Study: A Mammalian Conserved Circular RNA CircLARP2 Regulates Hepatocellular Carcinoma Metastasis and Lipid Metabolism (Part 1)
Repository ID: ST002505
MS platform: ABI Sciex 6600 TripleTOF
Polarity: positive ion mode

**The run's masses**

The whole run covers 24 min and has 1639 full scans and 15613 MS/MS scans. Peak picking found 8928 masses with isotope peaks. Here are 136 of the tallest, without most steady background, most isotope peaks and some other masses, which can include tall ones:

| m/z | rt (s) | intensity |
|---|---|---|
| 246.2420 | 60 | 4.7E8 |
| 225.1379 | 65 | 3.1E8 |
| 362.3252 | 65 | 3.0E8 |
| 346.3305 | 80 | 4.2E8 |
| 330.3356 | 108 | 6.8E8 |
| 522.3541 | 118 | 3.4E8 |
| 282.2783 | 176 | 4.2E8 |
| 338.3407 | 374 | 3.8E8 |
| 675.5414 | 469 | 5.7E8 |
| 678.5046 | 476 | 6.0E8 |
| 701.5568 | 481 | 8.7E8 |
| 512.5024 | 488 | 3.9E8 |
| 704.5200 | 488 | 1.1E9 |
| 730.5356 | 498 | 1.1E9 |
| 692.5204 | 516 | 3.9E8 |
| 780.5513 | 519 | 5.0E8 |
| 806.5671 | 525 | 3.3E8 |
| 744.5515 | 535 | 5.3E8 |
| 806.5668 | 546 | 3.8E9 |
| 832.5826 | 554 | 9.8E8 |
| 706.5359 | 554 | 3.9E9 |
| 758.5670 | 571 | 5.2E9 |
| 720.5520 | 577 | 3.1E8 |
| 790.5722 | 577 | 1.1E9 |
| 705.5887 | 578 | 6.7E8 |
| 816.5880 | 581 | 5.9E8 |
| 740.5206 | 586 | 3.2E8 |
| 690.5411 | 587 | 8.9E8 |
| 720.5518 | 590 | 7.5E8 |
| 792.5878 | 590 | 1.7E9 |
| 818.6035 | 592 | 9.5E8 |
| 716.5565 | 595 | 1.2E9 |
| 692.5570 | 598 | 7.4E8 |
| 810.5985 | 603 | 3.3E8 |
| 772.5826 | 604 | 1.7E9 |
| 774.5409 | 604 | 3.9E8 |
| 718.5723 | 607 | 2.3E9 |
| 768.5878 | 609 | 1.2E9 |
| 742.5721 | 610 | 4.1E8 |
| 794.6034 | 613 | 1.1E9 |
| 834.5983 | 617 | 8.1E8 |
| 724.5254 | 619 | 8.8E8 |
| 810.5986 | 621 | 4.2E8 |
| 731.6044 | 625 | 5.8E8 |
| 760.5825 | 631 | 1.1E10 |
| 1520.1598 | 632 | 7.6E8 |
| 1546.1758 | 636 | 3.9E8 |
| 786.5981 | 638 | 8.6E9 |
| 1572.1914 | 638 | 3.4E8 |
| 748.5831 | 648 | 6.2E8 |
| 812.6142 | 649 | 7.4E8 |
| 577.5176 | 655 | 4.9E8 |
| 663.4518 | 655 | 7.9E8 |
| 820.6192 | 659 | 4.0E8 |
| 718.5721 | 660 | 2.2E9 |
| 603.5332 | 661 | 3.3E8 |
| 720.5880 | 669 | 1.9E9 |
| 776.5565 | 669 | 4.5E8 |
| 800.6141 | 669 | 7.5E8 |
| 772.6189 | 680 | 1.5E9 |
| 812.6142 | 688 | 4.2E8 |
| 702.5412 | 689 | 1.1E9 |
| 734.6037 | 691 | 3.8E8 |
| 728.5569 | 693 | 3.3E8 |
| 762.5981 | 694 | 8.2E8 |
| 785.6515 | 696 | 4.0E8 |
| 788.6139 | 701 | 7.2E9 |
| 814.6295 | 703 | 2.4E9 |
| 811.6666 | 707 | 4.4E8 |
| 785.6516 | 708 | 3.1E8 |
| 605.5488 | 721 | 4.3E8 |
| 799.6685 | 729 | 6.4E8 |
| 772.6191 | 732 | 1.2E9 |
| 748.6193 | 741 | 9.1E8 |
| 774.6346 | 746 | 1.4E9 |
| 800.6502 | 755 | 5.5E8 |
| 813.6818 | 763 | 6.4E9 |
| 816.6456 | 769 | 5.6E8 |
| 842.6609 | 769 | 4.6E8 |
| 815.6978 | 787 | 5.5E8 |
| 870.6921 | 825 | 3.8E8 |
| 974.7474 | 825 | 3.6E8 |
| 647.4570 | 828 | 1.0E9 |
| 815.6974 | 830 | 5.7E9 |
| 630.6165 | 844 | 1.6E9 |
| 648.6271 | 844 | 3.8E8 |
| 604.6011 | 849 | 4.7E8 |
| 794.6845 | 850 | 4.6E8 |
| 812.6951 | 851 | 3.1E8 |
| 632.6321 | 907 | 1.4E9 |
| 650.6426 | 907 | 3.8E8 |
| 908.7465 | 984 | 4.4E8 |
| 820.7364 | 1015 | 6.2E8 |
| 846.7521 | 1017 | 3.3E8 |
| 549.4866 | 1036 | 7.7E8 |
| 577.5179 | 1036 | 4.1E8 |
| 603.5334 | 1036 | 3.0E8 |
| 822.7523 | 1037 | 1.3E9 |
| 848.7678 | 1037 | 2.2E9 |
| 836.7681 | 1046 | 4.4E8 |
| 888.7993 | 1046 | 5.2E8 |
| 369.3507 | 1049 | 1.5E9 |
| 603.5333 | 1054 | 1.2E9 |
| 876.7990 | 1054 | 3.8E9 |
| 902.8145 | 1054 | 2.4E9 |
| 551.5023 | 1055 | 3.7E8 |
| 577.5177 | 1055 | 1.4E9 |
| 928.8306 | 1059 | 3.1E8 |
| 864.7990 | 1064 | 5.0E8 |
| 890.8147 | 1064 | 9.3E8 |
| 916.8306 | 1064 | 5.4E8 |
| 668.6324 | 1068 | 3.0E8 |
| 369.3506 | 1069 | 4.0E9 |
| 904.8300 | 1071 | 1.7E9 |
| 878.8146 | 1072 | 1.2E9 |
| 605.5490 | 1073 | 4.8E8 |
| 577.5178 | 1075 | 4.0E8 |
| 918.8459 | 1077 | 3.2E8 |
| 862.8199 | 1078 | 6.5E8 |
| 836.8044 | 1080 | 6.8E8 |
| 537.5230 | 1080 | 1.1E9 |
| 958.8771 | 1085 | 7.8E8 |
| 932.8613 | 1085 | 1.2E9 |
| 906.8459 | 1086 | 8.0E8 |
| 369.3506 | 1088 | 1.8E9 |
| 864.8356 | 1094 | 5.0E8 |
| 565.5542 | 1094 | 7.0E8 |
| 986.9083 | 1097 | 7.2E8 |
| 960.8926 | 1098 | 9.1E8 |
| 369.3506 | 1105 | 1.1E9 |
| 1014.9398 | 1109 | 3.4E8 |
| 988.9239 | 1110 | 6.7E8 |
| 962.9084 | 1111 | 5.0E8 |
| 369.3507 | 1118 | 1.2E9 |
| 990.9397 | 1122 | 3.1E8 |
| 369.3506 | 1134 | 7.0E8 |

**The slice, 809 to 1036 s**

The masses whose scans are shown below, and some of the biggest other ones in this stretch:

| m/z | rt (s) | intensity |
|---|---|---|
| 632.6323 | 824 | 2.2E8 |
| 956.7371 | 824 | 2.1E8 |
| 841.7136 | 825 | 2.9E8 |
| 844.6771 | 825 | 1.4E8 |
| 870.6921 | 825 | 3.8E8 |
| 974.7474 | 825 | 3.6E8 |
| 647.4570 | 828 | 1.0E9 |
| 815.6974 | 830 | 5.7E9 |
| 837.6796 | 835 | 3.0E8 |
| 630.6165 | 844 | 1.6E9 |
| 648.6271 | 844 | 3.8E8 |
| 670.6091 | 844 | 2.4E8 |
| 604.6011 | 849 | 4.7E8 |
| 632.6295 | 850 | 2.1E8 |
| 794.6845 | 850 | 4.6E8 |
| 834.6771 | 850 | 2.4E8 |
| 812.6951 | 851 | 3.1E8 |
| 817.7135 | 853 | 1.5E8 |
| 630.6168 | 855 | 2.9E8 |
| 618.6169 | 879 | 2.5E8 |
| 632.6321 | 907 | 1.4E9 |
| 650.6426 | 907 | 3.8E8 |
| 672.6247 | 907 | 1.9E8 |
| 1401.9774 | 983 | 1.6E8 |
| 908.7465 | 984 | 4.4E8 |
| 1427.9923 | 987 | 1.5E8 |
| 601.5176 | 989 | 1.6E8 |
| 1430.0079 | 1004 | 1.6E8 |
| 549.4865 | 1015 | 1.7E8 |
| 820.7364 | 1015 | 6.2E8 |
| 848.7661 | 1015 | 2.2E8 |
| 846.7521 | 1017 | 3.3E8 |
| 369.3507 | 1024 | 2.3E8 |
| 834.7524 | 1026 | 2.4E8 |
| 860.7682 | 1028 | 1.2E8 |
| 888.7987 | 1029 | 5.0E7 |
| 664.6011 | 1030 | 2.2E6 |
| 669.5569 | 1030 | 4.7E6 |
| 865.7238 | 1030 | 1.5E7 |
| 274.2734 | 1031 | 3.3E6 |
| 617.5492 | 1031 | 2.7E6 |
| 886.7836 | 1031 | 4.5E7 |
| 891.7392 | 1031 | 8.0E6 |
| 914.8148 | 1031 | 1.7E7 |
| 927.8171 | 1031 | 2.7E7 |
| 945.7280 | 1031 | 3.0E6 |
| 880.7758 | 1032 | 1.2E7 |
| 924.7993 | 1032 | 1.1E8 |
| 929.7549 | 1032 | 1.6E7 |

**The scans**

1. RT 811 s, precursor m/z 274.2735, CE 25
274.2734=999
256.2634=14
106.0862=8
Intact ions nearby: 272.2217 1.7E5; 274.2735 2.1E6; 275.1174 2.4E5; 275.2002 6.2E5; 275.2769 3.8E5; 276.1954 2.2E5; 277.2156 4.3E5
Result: Composition C16H36NO2+; not identified further. This scan alone may not settle the call. Confidence 0.98.
Peak formulas, by exact mass:
  274.2734 C16H36NO2+ (precursor)
  256.2634 C16H34NO+ loss of H2O
  106.0862 C4H12NO2+ loss of C12H24

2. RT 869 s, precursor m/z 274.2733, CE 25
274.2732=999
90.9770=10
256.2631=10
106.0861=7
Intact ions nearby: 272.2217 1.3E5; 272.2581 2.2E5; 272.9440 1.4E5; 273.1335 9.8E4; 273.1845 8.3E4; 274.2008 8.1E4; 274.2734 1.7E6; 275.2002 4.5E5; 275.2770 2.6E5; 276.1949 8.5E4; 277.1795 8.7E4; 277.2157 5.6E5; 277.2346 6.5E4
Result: Composition C16H36NO2+; not identified further. Confidence 1.00.
Peak formulas, by exact mass:
  274.2732 C16H36NO2+ (precursor)
  256.2631 C16H34NO+ loss of H2O
  106.0861 C4H12NO2+ loss of C12H24

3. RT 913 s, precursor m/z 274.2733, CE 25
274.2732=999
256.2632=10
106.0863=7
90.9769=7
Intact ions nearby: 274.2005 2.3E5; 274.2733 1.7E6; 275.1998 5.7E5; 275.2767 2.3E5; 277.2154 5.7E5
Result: Composition C16H36NO2+; not identified further. Confidence 1.00.
Peak formulas, by exact mass:
  274.2732 C16H36NO2+ (precursor)
  256.2632 C16H34NO+ loss of H2O
  106.0863 C4H12NO2+ loss of C12H24

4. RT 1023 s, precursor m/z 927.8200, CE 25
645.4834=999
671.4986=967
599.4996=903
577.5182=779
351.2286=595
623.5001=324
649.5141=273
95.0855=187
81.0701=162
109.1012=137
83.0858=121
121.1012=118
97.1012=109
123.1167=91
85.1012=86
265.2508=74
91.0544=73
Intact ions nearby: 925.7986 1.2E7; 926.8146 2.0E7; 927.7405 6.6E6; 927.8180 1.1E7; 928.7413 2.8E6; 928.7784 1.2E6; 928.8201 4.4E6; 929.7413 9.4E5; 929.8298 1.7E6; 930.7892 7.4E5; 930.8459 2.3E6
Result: Tentative composition C59H108NO6+. The selected precursor is its M+1 isotope peak.

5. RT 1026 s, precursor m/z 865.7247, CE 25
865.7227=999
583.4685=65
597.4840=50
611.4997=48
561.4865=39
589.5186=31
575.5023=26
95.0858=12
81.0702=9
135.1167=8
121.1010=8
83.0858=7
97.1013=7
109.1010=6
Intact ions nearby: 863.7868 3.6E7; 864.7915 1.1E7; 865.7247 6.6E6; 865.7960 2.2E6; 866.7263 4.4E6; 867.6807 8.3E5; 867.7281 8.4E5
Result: Ion C54H98NaO6+, likely [M+Na]+ of C54H98O6; structure open. Confidence 0.89.
Peak formulas, by exact mass:
  865.7227 C54H98NaO6+ (precursor)
  611.4997 C38H68NaO4+
  597.4840 C37H66NaO4+
  583.4685 C36H64NaO4+
  135.1167 C10H15+
  121.1010 C9H13+
  109.1010 C8H13+
  97.1013 C7H13+
  95.0858 C7H11+
  83.0858 C6H11+
  81.0702 C6H9+

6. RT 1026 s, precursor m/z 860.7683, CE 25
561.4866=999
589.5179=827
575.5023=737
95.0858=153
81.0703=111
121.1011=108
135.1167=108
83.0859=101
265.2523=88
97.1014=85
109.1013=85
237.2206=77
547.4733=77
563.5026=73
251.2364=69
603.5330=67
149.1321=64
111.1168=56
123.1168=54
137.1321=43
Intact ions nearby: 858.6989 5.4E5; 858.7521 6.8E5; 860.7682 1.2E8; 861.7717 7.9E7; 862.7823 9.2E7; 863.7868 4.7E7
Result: Appears at about the same time as scan 5, and together they fit one molecule, C54H98O6, as [M+Na]+ there and [M+NH4]+ here. [M+NH4]+ of TG 51:3, C54H98O6 (rule-based lipid annotation).
Peak formulas, by exact mass:
  589.5179 C38H69O4+
  575.5023 C37H67O4+
  563.5026 C36H67O4+
  561.4866 C36H65O4+
  547.4733 C35H63O4+
  265.2523 C18H33O+
  251.2364 C17H31O+
  237.2206 C16H29O+
  149.1321 C11H17+
  137.1321 C10H17+
  135.1167 C10H15+
  123.1168 C9H15+
  121.1011 C9H13+
  111.1168 C8H15+
  109.1013 C8H13+
  97.1014 C7H13+
  95.0858 C7H11+
  83.0859 C6H11+
  81.0703 C6H9+

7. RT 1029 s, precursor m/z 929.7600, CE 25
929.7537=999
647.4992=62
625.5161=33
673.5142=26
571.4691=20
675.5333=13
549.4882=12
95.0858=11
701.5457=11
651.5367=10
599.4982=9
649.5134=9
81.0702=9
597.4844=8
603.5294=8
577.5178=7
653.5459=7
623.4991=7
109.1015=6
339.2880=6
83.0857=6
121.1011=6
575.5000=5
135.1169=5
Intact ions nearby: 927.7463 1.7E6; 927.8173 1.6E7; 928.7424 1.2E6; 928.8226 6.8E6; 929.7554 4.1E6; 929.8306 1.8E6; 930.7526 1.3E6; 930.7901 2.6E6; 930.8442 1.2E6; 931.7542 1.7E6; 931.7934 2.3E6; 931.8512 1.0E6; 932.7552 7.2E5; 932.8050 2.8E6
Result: Low-mass fragments fit 135.1169 C10H15+, 121.1011 C9H13+, 109.1015 C8H13+, 95.0858 C7H11+, 83.0857 C6H11+, 81.0702 C6H9+.

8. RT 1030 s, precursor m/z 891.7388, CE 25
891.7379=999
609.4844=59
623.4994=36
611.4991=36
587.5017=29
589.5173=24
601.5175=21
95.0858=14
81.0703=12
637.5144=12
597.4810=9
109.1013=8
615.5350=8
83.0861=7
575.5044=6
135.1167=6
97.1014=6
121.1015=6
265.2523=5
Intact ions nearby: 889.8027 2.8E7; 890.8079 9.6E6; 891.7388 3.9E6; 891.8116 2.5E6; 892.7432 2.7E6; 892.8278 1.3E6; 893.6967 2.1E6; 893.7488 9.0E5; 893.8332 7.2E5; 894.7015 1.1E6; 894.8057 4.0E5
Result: Ion C56H100NaO6+, likely [M+Na]+ of C56H100O6; structure open. Confidence 0.94.
Peak formulas, by exact mass:
  891.7379 C56H100NaO6+ (precursor)
  623.4994 C39H68NaO4+
  615.5350 C40H71O4+
  609.4844 C38H66NaO4+
  589.5173 C36H70NaO4+
  587.5017 C36H68NaO4+
  575.5044 C37H67O4+
  265.2523 C18H33O+
  135.1167 C10H15+
  121.1015 C9H13+
  109.1013 C8H13+
  97.1014 C7H13+
  95.0858 C7H11+
  83.0861 C6H11+
  81.0703 C6H9+

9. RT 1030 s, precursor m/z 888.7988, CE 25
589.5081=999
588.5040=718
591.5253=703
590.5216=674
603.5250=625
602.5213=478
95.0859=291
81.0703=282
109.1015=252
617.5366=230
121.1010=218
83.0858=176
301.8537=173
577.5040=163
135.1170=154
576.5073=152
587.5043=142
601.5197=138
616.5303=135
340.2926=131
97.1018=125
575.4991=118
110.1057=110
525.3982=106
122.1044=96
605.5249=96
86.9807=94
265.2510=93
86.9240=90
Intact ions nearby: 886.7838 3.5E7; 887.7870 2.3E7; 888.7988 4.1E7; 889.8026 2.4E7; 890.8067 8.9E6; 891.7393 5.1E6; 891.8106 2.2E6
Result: Composition C56H106NO6+; not identified further.

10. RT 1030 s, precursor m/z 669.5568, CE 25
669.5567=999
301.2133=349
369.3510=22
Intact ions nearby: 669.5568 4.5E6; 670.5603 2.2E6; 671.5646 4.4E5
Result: Tentatively the lipid CE 18:3 (C45H74O2, [M+Na]+). Confidence 0.55.
Peak formulas, by exact mass:
  669.5567 C45H74NaO2+ (precursor)
  369.3510 C27H45+
  301.2133 C18H30NaO2+

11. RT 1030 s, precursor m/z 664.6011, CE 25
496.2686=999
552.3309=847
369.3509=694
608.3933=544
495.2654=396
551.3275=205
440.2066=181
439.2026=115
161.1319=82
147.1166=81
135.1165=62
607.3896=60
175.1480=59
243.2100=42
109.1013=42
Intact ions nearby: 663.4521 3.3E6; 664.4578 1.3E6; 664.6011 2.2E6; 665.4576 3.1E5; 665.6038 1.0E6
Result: Elutes with scan 10, and the two masses fit one molecule, C45H74O2, as [M+Na]+ there and [M+NH4]+ here. Fragments are those of a cholesteryl ester. Mass fits CE 18:3, C45H74O2, as [M+NH4]+.
Peak formulas, by exact mass:
  369.3509 C27H45+
  243.2100 C18H27+
  175.1480 C13H19+
  161.1319 C12H17+
  147.1166 C11H15+
  135.1165 C10H15+
  109.1013 C8H13+

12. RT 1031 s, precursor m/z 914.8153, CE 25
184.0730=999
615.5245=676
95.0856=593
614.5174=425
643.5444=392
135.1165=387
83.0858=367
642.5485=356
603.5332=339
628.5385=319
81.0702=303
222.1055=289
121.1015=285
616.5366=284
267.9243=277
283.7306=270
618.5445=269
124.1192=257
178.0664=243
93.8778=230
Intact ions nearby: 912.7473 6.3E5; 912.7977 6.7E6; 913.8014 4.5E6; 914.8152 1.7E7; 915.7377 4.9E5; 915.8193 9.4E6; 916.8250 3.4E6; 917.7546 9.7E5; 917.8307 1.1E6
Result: Low-mass fragments fit 135.1165 C10H15+, 121.1015 C9H13+, 95.0856 C7H11+, 83.0858 C6H11+, 81.0702 C6H9+.

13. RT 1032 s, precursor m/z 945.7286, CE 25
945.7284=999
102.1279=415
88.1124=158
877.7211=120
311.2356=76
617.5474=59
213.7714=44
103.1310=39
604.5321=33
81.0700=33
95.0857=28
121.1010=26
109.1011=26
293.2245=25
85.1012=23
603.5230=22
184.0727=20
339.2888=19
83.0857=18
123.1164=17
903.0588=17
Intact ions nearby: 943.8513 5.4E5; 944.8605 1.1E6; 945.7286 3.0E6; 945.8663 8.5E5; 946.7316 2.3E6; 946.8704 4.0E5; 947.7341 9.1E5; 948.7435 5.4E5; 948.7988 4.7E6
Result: Tentative composition C59H102KO6+. This ion alone may not settle the call.

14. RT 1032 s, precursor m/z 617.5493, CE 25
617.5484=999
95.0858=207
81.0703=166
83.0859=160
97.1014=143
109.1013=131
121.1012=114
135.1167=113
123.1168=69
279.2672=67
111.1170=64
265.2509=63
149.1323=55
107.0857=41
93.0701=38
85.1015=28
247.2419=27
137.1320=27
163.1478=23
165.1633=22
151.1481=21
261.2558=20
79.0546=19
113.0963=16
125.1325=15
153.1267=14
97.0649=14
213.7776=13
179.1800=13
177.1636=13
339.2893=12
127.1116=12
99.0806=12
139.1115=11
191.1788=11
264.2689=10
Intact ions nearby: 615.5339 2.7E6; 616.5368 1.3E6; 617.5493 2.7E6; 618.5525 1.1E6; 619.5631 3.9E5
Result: Tentative composition C40H73O4+.
Peak formulas, by exact mass:
  617.5484 C40H73O4+ (precursor)
  339.2893 C21H39O3+
  247.2419 C18H31+
  191.1788 C14H23+
  179.1800 C13H23+
  177.1636 C13H21+
  165.1633 C12H21+
  163.1478 C12H19+
  153.1267 C10H17O+
  151.1481 C11H19+
  149.1323 C11H17+
  139.1115 C9H15O+
  137.1320 C10H17+
  135.1167 C10H15+
  127.1116 C8H15O+
  125.1325 C9H17+
  123.1168 C9H15+
  121.1012 C9H13+
  113.0963 C7H13O+
  111.1170 C8H15+
  109.1013 C8H13+
  107.0857 C8H11+
  99.0806 C6H11O+
  97.1014 C7H13+
  97.0649 C6H9O+
  95.0858 C7H11+
  93.0701 C7H9+
  85.1015 C6H13+
  83.0859 C6H11+
  81.0703 C6H9+
  79.0546 C6H7+

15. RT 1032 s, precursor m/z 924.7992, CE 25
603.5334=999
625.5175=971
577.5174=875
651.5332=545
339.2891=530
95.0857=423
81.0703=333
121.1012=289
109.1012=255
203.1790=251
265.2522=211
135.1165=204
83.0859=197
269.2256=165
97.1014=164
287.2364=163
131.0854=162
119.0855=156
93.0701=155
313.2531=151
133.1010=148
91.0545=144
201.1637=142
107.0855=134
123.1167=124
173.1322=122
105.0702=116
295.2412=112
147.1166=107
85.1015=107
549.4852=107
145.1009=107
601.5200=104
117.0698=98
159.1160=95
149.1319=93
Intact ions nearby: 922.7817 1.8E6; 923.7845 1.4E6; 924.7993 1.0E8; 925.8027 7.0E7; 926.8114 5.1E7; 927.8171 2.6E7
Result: Elutes with scan 13, and together they fit one molecule, C59H102O6, as [M+K]+ there and [M+NH4]+ here. Level 3: TG 56:6 | C59H102O6 | [M+NH4]+.
Peak formulas, by exact mass:
  651.5332 C43H71O4+
  625.5175 C41H69O4+
  603.5334 C39H71O4+
  601.5200 C39H69O4+
  339.2891 C21H39O3+
  313.2531 C22H33O+
  295.2412 C22H31+
  287.2364 C20H31O+
  269.2256 C20H29+
  265.2522 C18H33O+
  203.1790 C15H23+
  201.1637 C15H21+
  173.1322 C13H17+
  159.1160 C12H15+
  149.1319 C11H17+
  147.1166 C11H15+
  145.1009 C11H13+
  135.1165 C10H15+
  133.1010 C10H13+
  131.0854 C10H11+
  123.1167 C9H15+
  121.1012 C9H13+
  119.0855 C9H11+
  117.0698 C9H9+
  109.1012 C8H13+
  107.0855 C8H11+
  105.0702 C8H9+
  97.1014 C7H13+
  95.0857 C7H11+
  93.0701 C7H9+
  91.0545 C7H7+
  85.1015 C6H13+
  83.0859 C6H11+
  81.0703 C6H9+

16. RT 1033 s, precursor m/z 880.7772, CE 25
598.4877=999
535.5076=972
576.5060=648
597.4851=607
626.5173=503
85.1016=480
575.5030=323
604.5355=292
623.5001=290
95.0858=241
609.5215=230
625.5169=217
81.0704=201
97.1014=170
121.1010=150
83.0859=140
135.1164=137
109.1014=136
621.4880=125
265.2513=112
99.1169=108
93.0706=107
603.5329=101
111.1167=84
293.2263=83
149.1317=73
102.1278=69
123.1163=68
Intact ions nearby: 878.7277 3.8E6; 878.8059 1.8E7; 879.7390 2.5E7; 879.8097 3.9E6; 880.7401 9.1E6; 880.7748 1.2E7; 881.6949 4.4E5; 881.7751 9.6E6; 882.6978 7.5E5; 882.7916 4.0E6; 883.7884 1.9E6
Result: Low-mass fragments fit 121.1010 C9H13+, 111.1167 C8H15+, 109.1014 C8H13+, 102.1278 C6H16N+, 99.1169 C7H15+, 97.1014 C7H13+, 95.0858 C7H11+, 85.1016 C6H13+, 83.0859 C6H11+, 81.0704 C6H9+.

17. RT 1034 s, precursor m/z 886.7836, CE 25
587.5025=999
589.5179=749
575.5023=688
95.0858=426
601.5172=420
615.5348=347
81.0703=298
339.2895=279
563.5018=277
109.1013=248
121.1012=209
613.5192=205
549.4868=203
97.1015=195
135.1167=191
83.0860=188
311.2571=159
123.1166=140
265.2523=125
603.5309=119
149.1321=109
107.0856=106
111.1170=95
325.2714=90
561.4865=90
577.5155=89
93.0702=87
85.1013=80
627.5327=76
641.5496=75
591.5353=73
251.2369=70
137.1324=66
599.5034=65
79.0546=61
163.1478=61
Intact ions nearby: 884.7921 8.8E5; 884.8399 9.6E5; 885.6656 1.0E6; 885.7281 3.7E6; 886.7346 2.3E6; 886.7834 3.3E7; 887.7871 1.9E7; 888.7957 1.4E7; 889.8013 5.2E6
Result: Elutes with scan 8, and together they fit one molecule, C56H100O6, as [M+Na]+ there and [M+NH4]+ here. triacylglycerol; TG 53:4; C56H100O6; [M+NH4]+.
Peak formulas, by exact mass:
  641.5496 C42H73O4+
  615.5348 C40H71O4+
  613.5192 C40H69O4+
  599.5034 C39H67O4+
  591.5353 C38H71O4+
  589.5179 C38H69O4+
  587.5025 C38H67O4+
  575.5023 C37H67O4+
  561.4865 C36H65O4+
  549.4868 C35H65O4+
  339.2895 C21H39O3+
  265.2523 C18H33O+
  251.2369 C17H31O+
  163.1478 C12H19+
  149.1321 C11H17+
  137.1324 C10H17+
  135.1167 C10H15+
  123.1166 C9H15+
  121.1012 C9H13+
  111.1170 C8H15+
  109.1013 C8H13+
  107.0856 C8H11+
  97.1015 C7H13+
  95.0858 C7H11+
  93.0702 C7H9+
  85.1013 C6H13+
  83.0860 C6H11+
  81.0703 C6H9+
  79.0546 C6H7+

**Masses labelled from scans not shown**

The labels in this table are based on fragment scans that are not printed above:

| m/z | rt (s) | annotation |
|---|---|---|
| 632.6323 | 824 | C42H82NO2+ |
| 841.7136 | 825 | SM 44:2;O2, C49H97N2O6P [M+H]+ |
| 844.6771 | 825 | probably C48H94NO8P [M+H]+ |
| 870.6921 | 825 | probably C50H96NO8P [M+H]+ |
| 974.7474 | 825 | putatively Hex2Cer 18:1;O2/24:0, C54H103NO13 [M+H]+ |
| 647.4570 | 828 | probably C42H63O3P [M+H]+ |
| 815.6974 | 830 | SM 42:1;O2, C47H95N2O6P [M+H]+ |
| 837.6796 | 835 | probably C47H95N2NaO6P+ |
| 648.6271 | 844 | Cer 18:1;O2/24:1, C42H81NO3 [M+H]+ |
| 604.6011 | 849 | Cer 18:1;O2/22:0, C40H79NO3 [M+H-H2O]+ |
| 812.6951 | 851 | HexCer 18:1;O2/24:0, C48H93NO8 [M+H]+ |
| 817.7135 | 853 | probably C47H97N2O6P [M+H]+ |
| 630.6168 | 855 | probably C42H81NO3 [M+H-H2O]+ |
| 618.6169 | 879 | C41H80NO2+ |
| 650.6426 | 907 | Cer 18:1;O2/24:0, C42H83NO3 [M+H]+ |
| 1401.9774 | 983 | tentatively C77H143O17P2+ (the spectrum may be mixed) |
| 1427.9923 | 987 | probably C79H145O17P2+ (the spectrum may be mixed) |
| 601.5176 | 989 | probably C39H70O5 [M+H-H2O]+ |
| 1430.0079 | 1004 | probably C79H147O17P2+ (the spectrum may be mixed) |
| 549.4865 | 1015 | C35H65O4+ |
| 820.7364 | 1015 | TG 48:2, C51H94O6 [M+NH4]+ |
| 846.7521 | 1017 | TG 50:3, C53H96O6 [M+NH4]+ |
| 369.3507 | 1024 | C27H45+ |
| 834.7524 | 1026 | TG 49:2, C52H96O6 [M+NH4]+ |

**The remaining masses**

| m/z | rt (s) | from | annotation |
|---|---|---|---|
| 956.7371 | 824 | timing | probably [M+H-H2O]+ of the molecule that gives 974.7474 (putatively Hex2Cer 18:1;O2/24:0) |
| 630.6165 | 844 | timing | probably [M+H-H2O]+ of the molecule that gives 648.6271 (Cer 18:1;O2/24:1) |
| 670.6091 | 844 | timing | probably [M+Na]+ of the molecule that gives 648.6271 (Cer 18:1;O2/24:1) |
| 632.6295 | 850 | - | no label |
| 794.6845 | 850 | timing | probably [M+H-H2O]+ of the molecule that gives 812.6951 (HexCer 18:1;O2/24:0) |
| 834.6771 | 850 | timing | probably [M+Na]+ of the molecule that gives 812.6951 (HexCer 18:1;O2/24:0) |
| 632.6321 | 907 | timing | probably [M+H-H2O]+ of the molecule that gives 650.6426 (Cer 18:1;O2/24:0) |
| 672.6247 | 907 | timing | probably [M+Na]+ of the molecule that gives 650.6426 (Cer 18:1;O2/24:0) |
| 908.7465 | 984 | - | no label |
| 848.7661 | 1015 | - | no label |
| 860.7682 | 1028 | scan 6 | TG 51:3, C54H98O6 [M+NH4]+ |
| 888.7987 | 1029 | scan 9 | probably C56H106NO6+ |
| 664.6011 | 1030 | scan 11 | CE 18:3, C45H74O2 [M+NH4]+ |
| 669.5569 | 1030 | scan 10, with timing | probably [M+Na]+ of the molecule that gives 664.6011 (CE 18:3) |
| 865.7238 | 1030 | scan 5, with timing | probably [M+Na]+ of the molecule that gives 860.7682 (TG 51:3) |
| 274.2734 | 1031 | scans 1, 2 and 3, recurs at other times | probably C16H36NO2+ (perhaps background, or a peak's tail) |
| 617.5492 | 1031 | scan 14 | tentatively C40H73O4+ |
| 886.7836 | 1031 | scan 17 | TG 53:4, C56H100O6 [M+NH4]+ |
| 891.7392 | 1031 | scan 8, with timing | probably [M+Na]+ of the molecule that gives 886.7836 (TG 53:4) |
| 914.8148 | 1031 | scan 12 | no label |
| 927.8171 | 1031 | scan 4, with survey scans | probably an isotope peak of 926.8114 |
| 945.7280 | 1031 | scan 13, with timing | probably [M+K]+ of the molecule that gives 924.7993 (TG 56:6) |
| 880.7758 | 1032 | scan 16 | no label |
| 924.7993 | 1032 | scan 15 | TG 56:6, C59H102O6 [M+NH4]+ |
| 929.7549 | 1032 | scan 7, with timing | probably [M+Na]+ of the molecule that gives 924.7993 (TG 56:6) |

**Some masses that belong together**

- At 825 s, 2 masses probably come from one molecule, putatively Hex2Cer 18:1;O2/24:0 (C54H103NO13): 974.7474 [M+H]+ and 956.7371 [M+H-H2O]+.
- At 844 s, 3 masses probably come from one molecule, Cer 18:1;O2/24:1 (C42H81NO3): 648.6271 [M+H]+, 670.6091 [M+Na]+ and 630.6165 [M+H-H2O]+.
- At 851 s, 3 masses probably come from one molecule, HexCer 18:1;O2/24:0 (C48H93NO8): 812.6951 [M+H]+, 834.6771 [M+Na]+ and 794.6845 [M+H-H2O]+.
- At 907 s, 3 masses probably come from one molecule, Cer 18:1;O2/24:0 (C42H83NO3): 650.6426 [M+H]+, 672.6247 [M+Na]+ and 632.6321 [M+H-H2O]+.
- At 1028 s, 2 masses probably come from one molecule, TG 51:3 (C54H98O6): 860.7682 [M+NH4]+ and 865.7238 [M+Na]+.
- At 1030 s, 2 masses probably come from one molecule, CE 18:3 (C45H74O2): 664.6011 [M+NH4]+ and 669.5569 [M+Na]+.
- At 1031 s, 2 masses probably come from one molecule, TG 53:4 (C56H100O6): 886.7836 [M+NH4]+ and 891.7392 [M+Na]+.
- At 1032 s, 3 masses probably come from one molecule, TG 56:6 (C59H102O6): 924.7993 [M+NH4]+, 929.7549 [M+Na]+ and 945.7280 [M+K]+.